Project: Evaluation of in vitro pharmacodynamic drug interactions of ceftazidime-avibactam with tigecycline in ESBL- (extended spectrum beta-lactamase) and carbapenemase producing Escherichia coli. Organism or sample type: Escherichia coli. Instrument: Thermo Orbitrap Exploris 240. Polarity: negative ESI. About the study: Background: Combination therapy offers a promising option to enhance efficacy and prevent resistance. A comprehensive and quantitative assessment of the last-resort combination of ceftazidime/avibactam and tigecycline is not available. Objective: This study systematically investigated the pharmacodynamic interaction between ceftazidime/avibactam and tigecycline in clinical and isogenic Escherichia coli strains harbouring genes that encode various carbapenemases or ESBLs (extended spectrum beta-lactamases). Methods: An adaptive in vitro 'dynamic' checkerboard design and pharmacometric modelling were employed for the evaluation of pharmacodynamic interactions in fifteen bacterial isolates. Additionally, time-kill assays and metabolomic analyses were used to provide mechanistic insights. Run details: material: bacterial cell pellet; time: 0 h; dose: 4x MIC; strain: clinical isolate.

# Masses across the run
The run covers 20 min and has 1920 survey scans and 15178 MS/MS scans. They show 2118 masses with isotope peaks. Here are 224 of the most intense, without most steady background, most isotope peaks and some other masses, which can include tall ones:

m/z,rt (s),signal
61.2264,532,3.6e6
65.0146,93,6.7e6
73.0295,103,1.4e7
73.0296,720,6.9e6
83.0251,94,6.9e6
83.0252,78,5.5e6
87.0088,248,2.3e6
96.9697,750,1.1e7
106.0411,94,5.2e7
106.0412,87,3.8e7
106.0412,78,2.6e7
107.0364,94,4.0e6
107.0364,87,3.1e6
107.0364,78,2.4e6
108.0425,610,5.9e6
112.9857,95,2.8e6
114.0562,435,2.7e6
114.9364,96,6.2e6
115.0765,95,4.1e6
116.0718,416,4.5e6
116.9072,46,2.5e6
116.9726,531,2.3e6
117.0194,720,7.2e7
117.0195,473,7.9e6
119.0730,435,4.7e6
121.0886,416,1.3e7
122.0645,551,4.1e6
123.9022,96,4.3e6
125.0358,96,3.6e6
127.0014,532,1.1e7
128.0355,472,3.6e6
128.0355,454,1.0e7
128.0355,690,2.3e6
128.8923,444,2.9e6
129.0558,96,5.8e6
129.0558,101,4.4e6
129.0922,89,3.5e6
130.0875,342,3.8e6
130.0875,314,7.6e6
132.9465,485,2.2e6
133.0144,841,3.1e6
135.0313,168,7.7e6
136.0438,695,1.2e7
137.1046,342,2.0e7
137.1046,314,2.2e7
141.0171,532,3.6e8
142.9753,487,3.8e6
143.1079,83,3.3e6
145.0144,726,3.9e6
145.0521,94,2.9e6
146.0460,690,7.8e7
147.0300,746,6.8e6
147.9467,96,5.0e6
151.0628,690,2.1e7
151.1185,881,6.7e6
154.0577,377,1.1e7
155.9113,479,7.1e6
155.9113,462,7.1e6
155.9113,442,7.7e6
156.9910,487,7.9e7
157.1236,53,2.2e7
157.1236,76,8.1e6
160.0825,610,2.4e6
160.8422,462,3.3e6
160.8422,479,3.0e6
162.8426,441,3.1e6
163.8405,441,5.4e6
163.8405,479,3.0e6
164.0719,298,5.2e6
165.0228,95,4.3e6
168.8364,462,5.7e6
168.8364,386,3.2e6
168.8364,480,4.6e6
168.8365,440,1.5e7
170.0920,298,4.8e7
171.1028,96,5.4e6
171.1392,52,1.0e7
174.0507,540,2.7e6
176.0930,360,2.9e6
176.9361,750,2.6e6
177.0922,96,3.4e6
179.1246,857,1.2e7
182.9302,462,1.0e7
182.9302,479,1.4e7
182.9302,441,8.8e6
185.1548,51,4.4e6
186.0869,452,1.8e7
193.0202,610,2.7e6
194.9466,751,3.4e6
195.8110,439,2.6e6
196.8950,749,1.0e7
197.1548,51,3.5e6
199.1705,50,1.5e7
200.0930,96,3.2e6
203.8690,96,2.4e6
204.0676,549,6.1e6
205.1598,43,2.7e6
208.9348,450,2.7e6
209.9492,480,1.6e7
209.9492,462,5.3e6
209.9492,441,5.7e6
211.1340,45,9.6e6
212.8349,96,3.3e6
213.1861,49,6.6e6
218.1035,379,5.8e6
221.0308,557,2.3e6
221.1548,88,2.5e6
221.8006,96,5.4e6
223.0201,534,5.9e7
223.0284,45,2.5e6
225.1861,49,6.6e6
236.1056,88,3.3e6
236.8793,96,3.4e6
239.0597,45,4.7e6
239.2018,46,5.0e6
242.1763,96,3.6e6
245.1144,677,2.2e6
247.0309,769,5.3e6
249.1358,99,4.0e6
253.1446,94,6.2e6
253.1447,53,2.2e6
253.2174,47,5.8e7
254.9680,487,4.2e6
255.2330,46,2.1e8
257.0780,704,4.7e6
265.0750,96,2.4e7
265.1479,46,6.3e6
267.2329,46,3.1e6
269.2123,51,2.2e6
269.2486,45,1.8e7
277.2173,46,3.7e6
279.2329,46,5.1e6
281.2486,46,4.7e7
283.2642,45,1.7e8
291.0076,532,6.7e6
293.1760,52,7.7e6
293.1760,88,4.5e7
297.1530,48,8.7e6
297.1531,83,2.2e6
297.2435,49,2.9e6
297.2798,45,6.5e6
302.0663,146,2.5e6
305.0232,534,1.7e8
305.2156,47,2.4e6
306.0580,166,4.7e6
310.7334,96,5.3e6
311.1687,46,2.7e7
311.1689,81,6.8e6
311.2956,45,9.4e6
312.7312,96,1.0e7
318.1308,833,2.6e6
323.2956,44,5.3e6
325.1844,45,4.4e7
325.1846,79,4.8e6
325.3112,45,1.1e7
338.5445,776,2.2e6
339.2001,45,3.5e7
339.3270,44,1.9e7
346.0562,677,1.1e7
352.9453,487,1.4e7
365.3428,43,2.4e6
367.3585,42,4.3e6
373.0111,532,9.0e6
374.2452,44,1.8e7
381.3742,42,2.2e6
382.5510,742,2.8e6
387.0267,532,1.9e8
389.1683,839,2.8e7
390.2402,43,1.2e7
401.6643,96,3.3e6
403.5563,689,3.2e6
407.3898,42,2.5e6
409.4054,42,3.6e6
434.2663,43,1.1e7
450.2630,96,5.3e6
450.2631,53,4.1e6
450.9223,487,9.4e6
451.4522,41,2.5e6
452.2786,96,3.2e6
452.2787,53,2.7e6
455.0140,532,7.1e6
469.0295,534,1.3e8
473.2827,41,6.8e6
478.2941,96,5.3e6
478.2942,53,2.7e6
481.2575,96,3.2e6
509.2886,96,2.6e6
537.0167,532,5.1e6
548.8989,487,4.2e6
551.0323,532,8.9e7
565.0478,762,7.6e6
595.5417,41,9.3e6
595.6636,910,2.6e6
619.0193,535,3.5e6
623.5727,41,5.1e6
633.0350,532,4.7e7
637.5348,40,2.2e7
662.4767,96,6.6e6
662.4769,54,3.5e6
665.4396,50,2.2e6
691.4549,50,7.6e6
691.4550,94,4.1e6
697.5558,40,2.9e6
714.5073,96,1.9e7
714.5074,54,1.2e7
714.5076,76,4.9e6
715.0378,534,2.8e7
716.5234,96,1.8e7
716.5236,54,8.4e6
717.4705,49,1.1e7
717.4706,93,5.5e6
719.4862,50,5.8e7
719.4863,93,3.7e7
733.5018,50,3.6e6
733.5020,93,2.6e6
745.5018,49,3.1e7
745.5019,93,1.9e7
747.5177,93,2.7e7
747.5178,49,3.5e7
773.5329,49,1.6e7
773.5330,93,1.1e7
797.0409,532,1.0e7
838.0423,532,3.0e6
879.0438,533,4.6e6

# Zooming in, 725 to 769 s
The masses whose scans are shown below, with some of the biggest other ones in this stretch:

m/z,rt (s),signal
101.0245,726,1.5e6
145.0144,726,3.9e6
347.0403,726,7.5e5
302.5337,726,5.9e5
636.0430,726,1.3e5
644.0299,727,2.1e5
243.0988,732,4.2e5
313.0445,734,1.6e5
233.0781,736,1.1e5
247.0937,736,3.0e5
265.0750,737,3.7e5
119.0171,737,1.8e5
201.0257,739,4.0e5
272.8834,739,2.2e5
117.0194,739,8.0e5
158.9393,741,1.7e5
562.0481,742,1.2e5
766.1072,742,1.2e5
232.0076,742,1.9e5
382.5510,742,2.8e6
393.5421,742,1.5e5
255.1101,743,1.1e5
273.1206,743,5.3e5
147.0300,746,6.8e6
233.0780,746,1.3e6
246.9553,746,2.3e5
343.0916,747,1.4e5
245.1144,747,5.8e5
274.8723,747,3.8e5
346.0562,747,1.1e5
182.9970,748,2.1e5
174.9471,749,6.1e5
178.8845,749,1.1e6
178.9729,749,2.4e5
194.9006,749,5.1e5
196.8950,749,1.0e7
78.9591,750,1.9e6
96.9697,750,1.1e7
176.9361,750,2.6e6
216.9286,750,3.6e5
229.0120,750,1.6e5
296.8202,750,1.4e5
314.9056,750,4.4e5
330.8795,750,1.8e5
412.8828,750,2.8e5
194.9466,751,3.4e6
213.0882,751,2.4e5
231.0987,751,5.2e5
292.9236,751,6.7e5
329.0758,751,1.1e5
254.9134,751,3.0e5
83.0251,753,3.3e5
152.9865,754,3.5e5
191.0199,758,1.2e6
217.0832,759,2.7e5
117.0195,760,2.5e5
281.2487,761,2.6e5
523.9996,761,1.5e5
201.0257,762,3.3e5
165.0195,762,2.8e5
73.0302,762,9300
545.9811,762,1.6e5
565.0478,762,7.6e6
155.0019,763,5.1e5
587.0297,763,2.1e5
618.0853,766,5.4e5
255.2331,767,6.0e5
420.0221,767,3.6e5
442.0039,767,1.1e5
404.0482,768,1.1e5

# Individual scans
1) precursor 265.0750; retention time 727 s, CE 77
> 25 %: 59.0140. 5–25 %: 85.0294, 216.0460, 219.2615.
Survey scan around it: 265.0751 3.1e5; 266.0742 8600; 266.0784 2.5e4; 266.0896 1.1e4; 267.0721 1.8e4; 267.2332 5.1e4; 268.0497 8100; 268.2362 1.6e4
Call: Ion C10H17O6S-, likely [M-H]- of C10H18O6S; structure open. This scan alone may not settle the call.
Peak formulas, by exact mass:
  m/z 216.0460 C9H12O4S-•
  m/z 85.0294 C4H5O2-
  m/z 59.0140 C2H3O2-

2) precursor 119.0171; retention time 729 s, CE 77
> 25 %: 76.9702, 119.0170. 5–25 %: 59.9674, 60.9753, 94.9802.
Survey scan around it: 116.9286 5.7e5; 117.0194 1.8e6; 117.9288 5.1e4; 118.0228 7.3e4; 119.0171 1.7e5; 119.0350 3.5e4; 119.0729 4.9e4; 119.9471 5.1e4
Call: Ion formula probably C4H7O2S-. Class: Sulfonyls.
Peak formulas, by exact mass:
  m/z 119.0170 precursor
  m/z 76.9702 CHO2S- (C3H6 lost)
  m/z 60.9753 CHOS- (C3H6O lost)

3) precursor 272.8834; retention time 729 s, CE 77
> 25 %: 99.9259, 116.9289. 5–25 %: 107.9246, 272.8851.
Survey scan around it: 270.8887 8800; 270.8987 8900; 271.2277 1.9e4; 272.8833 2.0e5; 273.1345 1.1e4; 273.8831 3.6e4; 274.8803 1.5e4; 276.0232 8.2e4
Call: Reads as inorganic or metal-containing ion. This scan alone may not settle the call.

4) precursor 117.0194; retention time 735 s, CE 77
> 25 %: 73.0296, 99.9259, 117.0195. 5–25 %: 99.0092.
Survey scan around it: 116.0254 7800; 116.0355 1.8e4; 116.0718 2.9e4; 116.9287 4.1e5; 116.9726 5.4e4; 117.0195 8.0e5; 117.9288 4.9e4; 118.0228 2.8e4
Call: [M-H]- of C4H6O4; best candidate, uncertain: Succinic acid, O=C(O)CCC(=O)O.
Possible structures for C4H6O4 [M-H]- (probability):
  Succinic acid, O=C(O)CCC(=O)O 0.60
  none of these 0.40
Peak formulas, by exact mass:
  m/z 117.0195 precursor
  m/z 99.0092 C4H3O3- (H2O lost)
  m/z 73.0296 C3H5O2- (CO2 lost)

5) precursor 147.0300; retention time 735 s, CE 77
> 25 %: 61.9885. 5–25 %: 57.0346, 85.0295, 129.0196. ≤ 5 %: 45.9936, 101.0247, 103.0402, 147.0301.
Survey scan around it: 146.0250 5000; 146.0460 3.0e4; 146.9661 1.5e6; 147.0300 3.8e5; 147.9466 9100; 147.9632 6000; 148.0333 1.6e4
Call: The ion is C5H7O5-. Some main peaks are unassigned, so the spectrum may be mixed. The spectrum may be mixed.

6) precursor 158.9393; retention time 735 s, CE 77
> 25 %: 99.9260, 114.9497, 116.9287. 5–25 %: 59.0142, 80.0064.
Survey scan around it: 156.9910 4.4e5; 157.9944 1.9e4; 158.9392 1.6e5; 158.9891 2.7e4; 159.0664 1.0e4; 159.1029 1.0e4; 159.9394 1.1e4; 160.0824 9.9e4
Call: Reads as inorganic or metal-containing ion.

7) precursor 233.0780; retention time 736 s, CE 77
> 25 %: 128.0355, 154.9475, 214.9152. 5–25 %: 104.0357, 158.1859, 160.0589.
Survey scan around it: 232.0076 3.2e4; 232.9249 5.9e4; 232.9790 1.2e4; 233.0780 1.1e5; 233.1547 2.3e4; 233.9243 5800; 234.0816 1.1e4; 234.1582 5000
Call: Ion C8H13N2O6-, likely [M-H]- of C8H14N2O6; structure open.

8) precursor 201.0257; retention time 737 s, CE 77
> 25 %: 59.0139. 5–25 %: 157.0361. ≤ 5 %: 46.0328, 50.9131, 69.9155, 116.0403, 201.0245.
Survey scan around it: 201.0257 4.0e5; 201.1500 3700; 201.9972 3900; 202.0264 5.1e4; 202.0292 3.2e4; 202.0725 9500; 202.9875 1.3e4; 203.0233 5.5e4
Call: Tentative formulas, best first: C5H13O4S2- 0.09. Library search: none.

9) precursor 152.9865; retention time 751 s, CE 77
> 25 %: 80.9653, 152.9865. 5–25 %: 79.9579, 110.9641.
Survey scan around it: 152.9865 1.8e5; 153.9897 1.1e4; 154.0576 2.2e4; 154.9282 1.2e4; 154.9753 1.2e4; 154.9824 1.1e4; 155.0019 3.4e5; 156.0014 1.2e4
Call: Ion C3H5O5S-, likely [M-H]- of C3H6O5S; structure open. Class: Organic sulfonic acids and derivatives.
Possible structures for C3H6O5S [M-H]- (probability):
  2-oxopropyl hydrogen sulfate, CC(=O)COS(=O)(=O)O 0.28
  3-Sulfopropanoic acid, O=C(O)CCS(=O)(=O)O 0.12
  3-sulfolactaldehyde, O=CC(O)CS(=O)(=O)O 0.10
  2-methoxy-2-oxoethanesulfonic acid, COC(=O)CS(=O)(=O)O 0.04
  none of these 0.46
Peak formulas, by exact mass:
  m/z 152.9865 precursor
  m/z 80.9653 HO3S- (C3H4O2 lost)

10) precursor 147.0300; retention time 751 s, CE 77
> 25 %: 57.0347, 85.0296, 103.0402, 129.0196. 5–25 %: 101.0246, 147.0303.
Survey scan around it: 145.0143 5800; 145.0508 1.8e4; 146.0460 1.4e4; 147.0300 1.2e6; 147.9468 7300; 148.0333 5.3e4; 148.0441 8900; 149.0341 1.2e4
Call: 2-Hydroxyglutaric acid, C5H8O5, [M-H]-, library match (level 2). SMILES OC(=O)CCC(O)C(=O)O The spectrum does not separate it from 3-Hydroxyglutaric acid (O=C(O)CC(O)CC(=O)O). Class: Hydroxy acids and derivatives.
Peak formulas, by exact mass:
  m/z 147.0303 precursor
  m/z 129.0196 C5H5O4- (H2O lost)
  m/z 103.0402 C4H7O3- (CO2 lost)
  m/z 101.0246 C4H5O3- (CH2O2 lost)
  m/z 85.0296 C4H5O2- (CH2O3 lost)
  m/z 57.0347 C3H5O- (C2H2O4 lost)

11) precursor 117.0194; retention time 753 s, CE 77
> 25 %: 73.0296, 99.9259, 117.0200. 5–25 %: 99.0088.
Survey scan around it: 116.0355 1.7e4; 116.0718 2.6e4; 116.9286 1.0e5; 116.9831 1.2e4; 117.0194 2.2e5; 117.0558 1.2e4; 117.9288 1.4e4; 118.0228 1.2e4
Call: The ion is C4H5O4-.
Peak formulas, by exact mass:
  m/z 117.0200 precursor
  m/z 99.0088 C4H3O3- (H2O lost)
  m/z 73.0296 C3H5O2- (CO2 lost)

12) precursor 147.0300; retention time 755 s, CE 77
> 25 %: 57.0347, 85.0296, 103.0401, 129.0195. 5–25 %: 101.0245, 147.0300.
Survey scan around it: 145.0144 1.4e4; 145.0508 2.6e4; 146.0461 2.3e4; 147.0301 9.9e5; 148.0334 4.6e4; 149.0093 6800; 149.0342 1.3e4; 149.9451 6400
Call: Putatively 2-Hydroxyglutaric acid (C5H8O5, [M-H]-): O=C(O)CCC(O)C(=O)O Could also be 3-Hydroxyglutaric acid (O=C(O)CC(O)CC(=O)O). (Hydroxy acids and derivatives).
Peak formulas, by exact mass:
  m/z 147.0300 precursor
  m/z 129.0195 C5H5O4- (H2O lost)
  m/z 103.0401 C4H7O3- (CO2 lost)
  m/z 101.0245 C4H5O3- (CH2O2 lost)
  m/z 85.0296 C4H5O2- (CH2O3 lost)
  m/z 57.0347 C3H5O- (C2H2O4 lost)

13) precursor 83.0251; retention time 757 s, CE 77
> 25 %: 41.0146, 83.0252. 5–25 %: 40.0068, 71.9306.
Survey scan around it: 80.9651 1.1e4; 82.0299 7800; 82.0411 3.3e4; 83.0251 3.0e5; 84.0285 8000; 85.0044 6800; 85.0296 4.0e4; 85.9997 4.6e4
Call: Ion C3H3N2O-, likely [M-H]- of C3H4N2O; structure open.

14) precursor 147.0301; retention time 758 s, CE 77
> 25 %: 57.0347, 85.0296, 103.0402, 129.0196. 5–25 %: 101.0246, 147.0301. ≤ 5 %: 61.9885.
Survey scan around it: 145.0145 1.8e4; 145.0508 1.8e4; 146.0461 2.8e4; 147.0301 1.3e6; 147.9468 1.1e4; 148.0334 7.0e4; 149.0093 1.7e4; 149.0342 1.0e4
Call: Neutral formula C5H8O5 ([M-H]-); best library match 2-Hydroxyglutaric acid, SMILES O=C(O)CCC(O)C(=O)O. The isomer 3-Hydroxyglutaric acid (O=C(O)CC(O)CC(=O)O) fits about as well. (Organic acids and derivatives / Hydroxy acids and derivatives).
Peak formulas, by exact mass:
  m/z 147.0301 precursor
  m/z 129.0196 C5H5O4- (H2O lost)
  m/z 103.0402 C4H7O3- (CO2 lost)
  m/z 101.0246 C4H5O3- (CH2O2 lost)
  m/z 85.0296 C4H5O2- (CH2O3 lost)
  m/z 57.0347 C3H5O- (C2H2O4 lost)

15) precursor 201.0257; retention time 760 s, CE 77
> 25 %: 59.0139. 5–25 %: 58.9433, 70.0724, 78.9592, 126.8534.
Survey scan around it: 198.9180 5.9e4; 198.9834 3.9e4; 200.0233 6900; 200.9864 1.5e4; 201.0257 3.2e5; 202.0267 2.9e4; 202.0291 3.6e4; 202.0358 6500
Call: Tentative formulas, best first: C5H13O4S2- 0.08. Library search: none.

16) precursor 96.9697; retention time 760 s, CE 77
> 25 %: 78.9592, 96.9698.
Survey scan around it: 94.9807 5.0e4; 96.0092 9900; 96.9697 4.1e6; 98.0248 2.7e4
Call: The ion is CH2ClO3-. This scan alone may not settle the call.
Possible structures for CH3ClO3 [M-H]- (probability):
  chloromethanetriol, OC(O)(O)Cl 0.30
  none of these 0.70
Peak formulas, by exact mass:
  m/z 96.9698 precursor
  m/z 78.9592 CClO2- (H2O lost)

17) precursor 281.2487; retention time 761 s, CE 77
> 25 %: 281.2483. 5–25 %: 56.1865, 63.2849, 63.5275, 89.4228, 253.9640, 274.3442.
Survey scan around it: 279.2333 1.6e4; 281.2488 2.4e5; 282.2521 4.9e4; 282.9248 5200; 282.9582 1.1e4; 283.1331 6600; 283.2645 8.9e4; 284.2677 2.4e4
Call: The ion is C18H33O2-. This scan alone may not settle the call.

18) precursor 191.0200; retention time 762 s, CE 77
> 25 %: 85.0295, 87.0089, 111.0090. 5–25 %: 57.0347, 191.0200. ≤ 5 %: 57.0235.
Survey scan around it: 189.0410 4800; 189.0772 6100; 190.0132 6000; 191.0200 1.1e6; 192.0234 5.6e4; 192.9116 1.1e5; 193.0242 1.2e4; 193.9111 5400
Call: [M-H]- of C6H8O7; best candidate, uncertain: Citric acid, O=C(O)CC(O)(CC(=O)O)C(=O)O. Class: Carboxylic acids and derivatives.
Possible structures for C6H8O7 [M-H]- (probability):
  Citric acid, O=C(O)CC(O)(CC(=O)O)C(=O)O 0.51
  none of these 0.49
Peak formulas, by exact mass:
  m/z 191.0200 precursor
  m/z 111.0090 C5H3O3- (CH4O4 lost)
  m/z 87.0089 C3H3O3-
  m/z 85.0295 C4H5O2-
  m/z 57.0347 C3H5O-

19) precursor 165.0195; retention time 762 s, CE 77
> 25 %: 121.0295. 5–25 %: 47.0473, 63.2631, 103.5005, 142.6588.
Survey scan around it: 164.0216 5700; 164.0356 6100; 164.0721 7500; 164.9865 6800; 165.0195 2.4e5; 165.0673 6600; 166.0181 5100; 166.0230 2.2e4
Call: Ion C8H5O4-, likely [M-H]- of C8H6O4; structure open. This scan alone may not settle the call.
Peak formulas, by exact mass:
  m/z 121.0295 C7H5O2- (CO2 lost)

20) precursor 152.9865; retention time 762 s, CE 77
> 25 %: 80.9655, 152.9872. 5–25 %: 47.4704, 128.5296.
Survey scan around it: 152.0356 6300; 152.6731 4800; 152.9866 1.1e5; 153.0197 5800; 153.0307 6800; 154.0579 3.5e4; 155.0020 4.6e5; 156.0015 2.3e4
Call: Ion C3H5O5S-, likely [M-H]- of C3H6O5S; structure open. This scan alone may not settle the call.
Possible structures for C3H6O5S [M-H]- (probability):
  3-Sulfopropanoic acid, O=C(O)CCS(=O)(=O)O 0.24
  1,1-dihydroxyprop-2-ene-1-sulfonic acid, C=CC(O)(O)S(=O)(=O)O 0.07
  3-hydroxy-2-oxopropane-1-sulfonic acid, O=C(CO)CS(=O)(=O)O 0.04
  3-sulfolactaldehyde, O=CC(O)CS(=O)(=O)O 0.04
  none of these 0.61
Peak formulas, by exact mass:
  m/z 152.9872 precursor
  m/z 80.9655 HO3S- (C3H4O2 lost)

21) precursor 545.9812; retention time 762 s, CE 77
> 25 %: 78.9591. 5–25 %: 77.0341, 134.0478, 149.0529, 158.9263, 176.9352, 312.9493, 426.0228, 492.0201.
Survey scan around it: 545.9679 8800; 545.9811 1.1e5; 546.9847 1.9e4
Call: Reads as inorganic or metal-containing ion.

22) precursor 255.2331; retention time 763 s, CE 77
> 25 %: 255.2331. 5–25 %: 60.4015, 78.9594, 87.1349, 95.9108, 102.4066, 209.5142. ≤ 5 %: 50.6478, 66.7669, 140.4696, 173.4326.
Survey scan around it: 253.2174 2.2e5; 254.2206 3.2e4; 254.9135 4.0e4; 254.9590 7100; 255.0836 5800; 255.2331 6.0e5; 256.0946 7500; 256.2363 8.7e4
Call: The ion is C16H31O2-. This scan alone may not settle the call.

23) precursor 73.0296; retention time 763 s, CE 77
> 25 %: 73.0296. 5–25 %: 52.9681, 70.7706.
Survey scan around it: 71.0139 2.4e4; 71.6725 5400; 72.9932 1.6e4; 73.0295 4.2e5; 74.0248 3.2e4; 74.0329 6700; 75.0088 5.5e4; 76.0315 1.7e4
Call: Ion formula probably C3H5O2-. This scan alone may not settle the call.

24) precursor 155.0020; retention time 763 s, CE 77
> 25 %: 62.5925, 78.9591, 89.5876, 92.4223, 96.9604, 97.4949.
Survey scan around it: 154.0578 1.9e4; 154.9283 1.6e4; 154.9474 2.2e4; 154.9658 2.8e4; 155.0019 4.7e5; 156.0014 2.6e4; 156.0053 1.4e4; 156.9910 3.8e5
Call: The ion is C3H7O5S-. This scan alone may not settle the call. Some main peaks are unassigned, so the spectrum may be mixed.

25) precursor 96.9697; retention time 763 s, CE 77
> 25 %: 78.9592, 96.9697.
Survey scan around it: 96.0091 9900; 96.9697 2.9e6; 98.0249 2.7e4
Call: The ion is CH2ClO3-. This scan alone may not settle the call.
Possible structures for CH3ClO3 [M-H]- (probability):
  chloromethanetriol, OC(O)(O)Cl 0.30
  none of these 0.70
Peak formulas, by exact mass:
  m/z 96.9697 precursor
  m/z 78.9592 CClO2- (H2O lost)

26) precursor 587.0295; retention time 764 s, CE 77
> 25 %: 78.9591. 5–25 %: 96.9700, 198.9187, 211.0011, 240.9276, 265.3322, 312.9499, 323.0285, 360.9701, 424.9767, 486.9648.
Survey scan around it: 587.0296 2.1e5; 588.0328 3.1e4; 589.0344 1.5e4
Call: [M+Na-2H]- of C15H24N2O17P2; probably Uridine diphosphate glucose, O=c1nc(O)ccn1C1OC(COP(=O)(O)OP(=O)(O)OC2OC(CO)C(O)C(O)C2O)C(O)C1O or a near isomer. Class: Pyrimidine nucleotides. Another ion of the same compound would help confirm this.
Peak formulas, by exact mass:
  m/z 96.9700 H2O4P-
  m/z 78.9591 O3P-

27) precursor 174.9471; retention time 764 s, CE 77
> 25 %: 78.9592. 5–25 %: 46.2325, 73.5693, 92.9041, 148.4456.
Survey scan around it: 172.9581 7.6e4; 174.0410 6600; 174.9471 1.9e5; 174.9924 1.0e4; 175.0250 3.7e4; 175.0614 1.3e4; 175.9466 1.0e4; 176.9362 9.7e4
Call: Ion formula probably CH4O6PS-. This scan alone may not settle the call.
Peak formulas, by exact mass:
  m/z 78.9592 O3P- (CH4O3S lost)

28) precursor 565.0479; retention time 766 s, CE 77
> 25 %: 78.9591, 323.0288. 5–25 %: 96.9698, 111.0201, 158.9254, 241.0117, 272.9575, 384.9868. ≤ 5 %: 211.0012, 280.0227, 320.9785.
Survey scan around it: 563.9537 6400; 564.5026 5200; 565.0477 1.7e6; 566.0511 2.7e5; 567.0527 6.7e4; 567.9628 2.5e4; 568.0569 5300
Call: Elutes with scan 26, and together they fit one molecule, C15H24N2O17P2, as [M+Na-2H]- there and [M-H]- here. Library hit: Uridine diphosphate glucose; C15H24N2O17P2; [M-H]-; C1(n2ccc(=O)[nH]c2=O)OC(COP(=O)(O)OP(=O)(O)OC2OC(CO)C(O)C(O)C2O)C(O)C1O. Regioisomers cannot be ruled out by MS2. (Nucleosides, nucleotides, and analogues / Pyrimidine nucleotides).
Peak formulas, by exact mass:
  m/z 323.0288 C9H12N2O9P-
  m/z 320.9785 C6H11O11P2-
  m/z 280.0227 C8H11NO8P-
  m/z 272.9575 C5H7O9P2-
  m/z 241.0117 C6H10O8P-
  m/z 211.0012 C5H8O7P-
  m/z 111.0201 C4H3N2O2-
  m/z 96.9698 H2O4P-
  m/z 78.9591 O3P-

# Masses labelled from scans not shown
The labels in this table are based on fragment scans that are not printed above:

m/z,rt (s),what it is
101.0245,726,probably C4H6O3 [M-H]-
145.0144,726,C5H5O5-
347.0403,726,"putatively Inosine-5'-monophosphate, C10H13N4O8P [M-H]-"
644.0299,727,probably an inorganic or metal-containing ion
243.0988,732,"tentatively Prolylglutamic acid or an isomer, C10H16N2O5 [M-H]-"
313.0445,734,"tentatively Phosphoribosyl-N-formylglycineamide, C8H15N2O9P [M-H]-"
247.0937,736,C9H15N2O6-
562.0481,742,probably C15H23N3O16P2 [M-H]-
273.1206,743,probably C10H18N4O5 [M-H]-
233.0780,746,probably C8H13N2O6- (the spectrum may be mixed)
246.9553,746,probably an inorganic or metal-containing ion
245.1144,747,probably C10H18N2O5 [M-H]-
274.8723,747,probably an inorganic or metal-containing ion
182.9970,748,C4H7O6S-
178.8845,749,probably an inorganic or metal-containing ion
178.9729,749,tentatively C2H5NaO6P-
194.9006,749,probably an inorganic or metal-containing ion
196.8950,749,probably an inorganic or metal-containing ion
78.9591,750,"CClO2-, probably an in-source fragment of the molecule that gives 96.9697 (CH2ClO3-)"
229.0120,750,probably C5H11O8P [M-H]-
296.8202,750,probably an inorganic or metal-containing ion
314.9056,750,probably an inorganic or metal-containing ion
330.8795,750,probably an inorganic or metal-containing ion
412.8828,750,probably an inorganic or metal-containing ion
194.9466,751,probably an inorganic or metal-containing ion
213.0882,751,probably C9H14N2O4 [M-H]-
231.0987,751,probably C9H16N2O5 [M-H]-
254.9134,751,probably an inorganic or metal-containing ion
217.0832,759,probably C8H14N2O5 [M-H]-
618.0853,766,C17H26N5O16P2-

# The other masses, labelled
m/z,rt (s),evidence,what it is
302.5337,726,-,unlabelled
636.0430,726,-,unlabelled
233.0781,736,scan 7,probably C8H14N2O6 [M-H]-
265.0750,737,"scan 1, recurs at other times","probably C10H18O6S [M-H]- (perhaps background, or a peak's tail)"
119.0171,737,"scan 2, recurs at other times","tentatively C4H7O2S- (perhaps background, or a peak's tail)"
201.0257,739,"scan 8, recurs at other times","unlabelled (perhaps background, or a peak's tail)"
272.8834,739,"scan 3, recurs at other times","probably an inorganic or metal-containing ion (perhaps background, or a peak's tail)"
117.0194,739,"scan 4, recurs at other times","tentatively Succinic acid, C4H6O4 [M-H]- (perhaps background, or a peak's tail)"
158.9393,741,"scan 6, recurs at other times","probably an inorganic or metal-containing ion (perhaps background, or a peak's tail)"
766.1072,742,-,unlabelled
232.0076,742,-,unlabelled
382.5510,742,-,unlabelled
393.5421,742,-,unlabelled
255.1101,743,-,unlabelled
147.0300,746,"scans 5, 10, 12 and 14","putatively 2-Hydroxyglutaric acid or an isomer, C5H8O5 [M-H]-"
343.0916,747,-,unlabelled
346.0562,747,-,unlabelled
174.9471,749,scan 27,tentatively CH4O6PS-
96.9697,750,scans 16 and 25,probably CH2ClO3-
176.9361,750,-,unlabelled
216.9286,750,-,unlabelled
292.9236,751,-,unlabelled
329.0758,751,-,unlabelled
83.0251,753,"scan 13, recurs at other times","probably C3H4N2O [M-H]- (perhaps background, or a peak's tail)"
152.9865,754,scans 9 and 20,probably C3H6O5S [M-H]-
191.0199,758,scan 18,"tentatively Citric acid, C6H8O7 [M-H]-"
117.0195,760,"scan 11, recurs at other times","C4H5O4- (perhaps background, or a peak's tail)"
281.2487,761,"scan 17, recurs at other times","probably C18H33O2- (perhaps background, or a peak's tail)"
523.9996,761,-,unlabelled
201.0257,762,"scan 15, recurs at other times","unlabelled (perhaps background, or a peak's tail)"
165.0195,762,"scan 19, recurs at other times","probably C8H6O4 [M-H]- (perhaps background, or a peak's tail)"
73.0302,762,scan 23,tentatively C3H5O2-
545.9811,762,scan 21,probably an inorganic or metal-containing ion
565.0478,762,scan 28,"putatively Uridine diphosphate glucose or an isomer, C15H24N2O17P2 [M-H]-"
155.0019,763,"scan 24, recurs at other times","probably C3H7O5S- (the spectrum may be mixed) (perhaps background, or a peak's tail)"
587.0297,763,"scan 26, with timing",probably [M+Na-2H]- of the molecule that gives 565.0478 (putatively Uridine diphosphate glucose or an isomer)
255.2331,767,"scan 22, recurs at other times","probably C16H31O2- (perhaps background, or a peak's tail)"
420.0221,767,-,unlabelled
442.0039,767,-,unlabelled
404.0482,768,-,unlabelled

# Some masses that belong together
- At 762 s, 2 masses probably come from one molecule, putatively Uridine diphosphate glucose or an isomer (C15H24N2O17P2): 565.0478 [M-H]- and 587.0297 [M+Na-2H]-.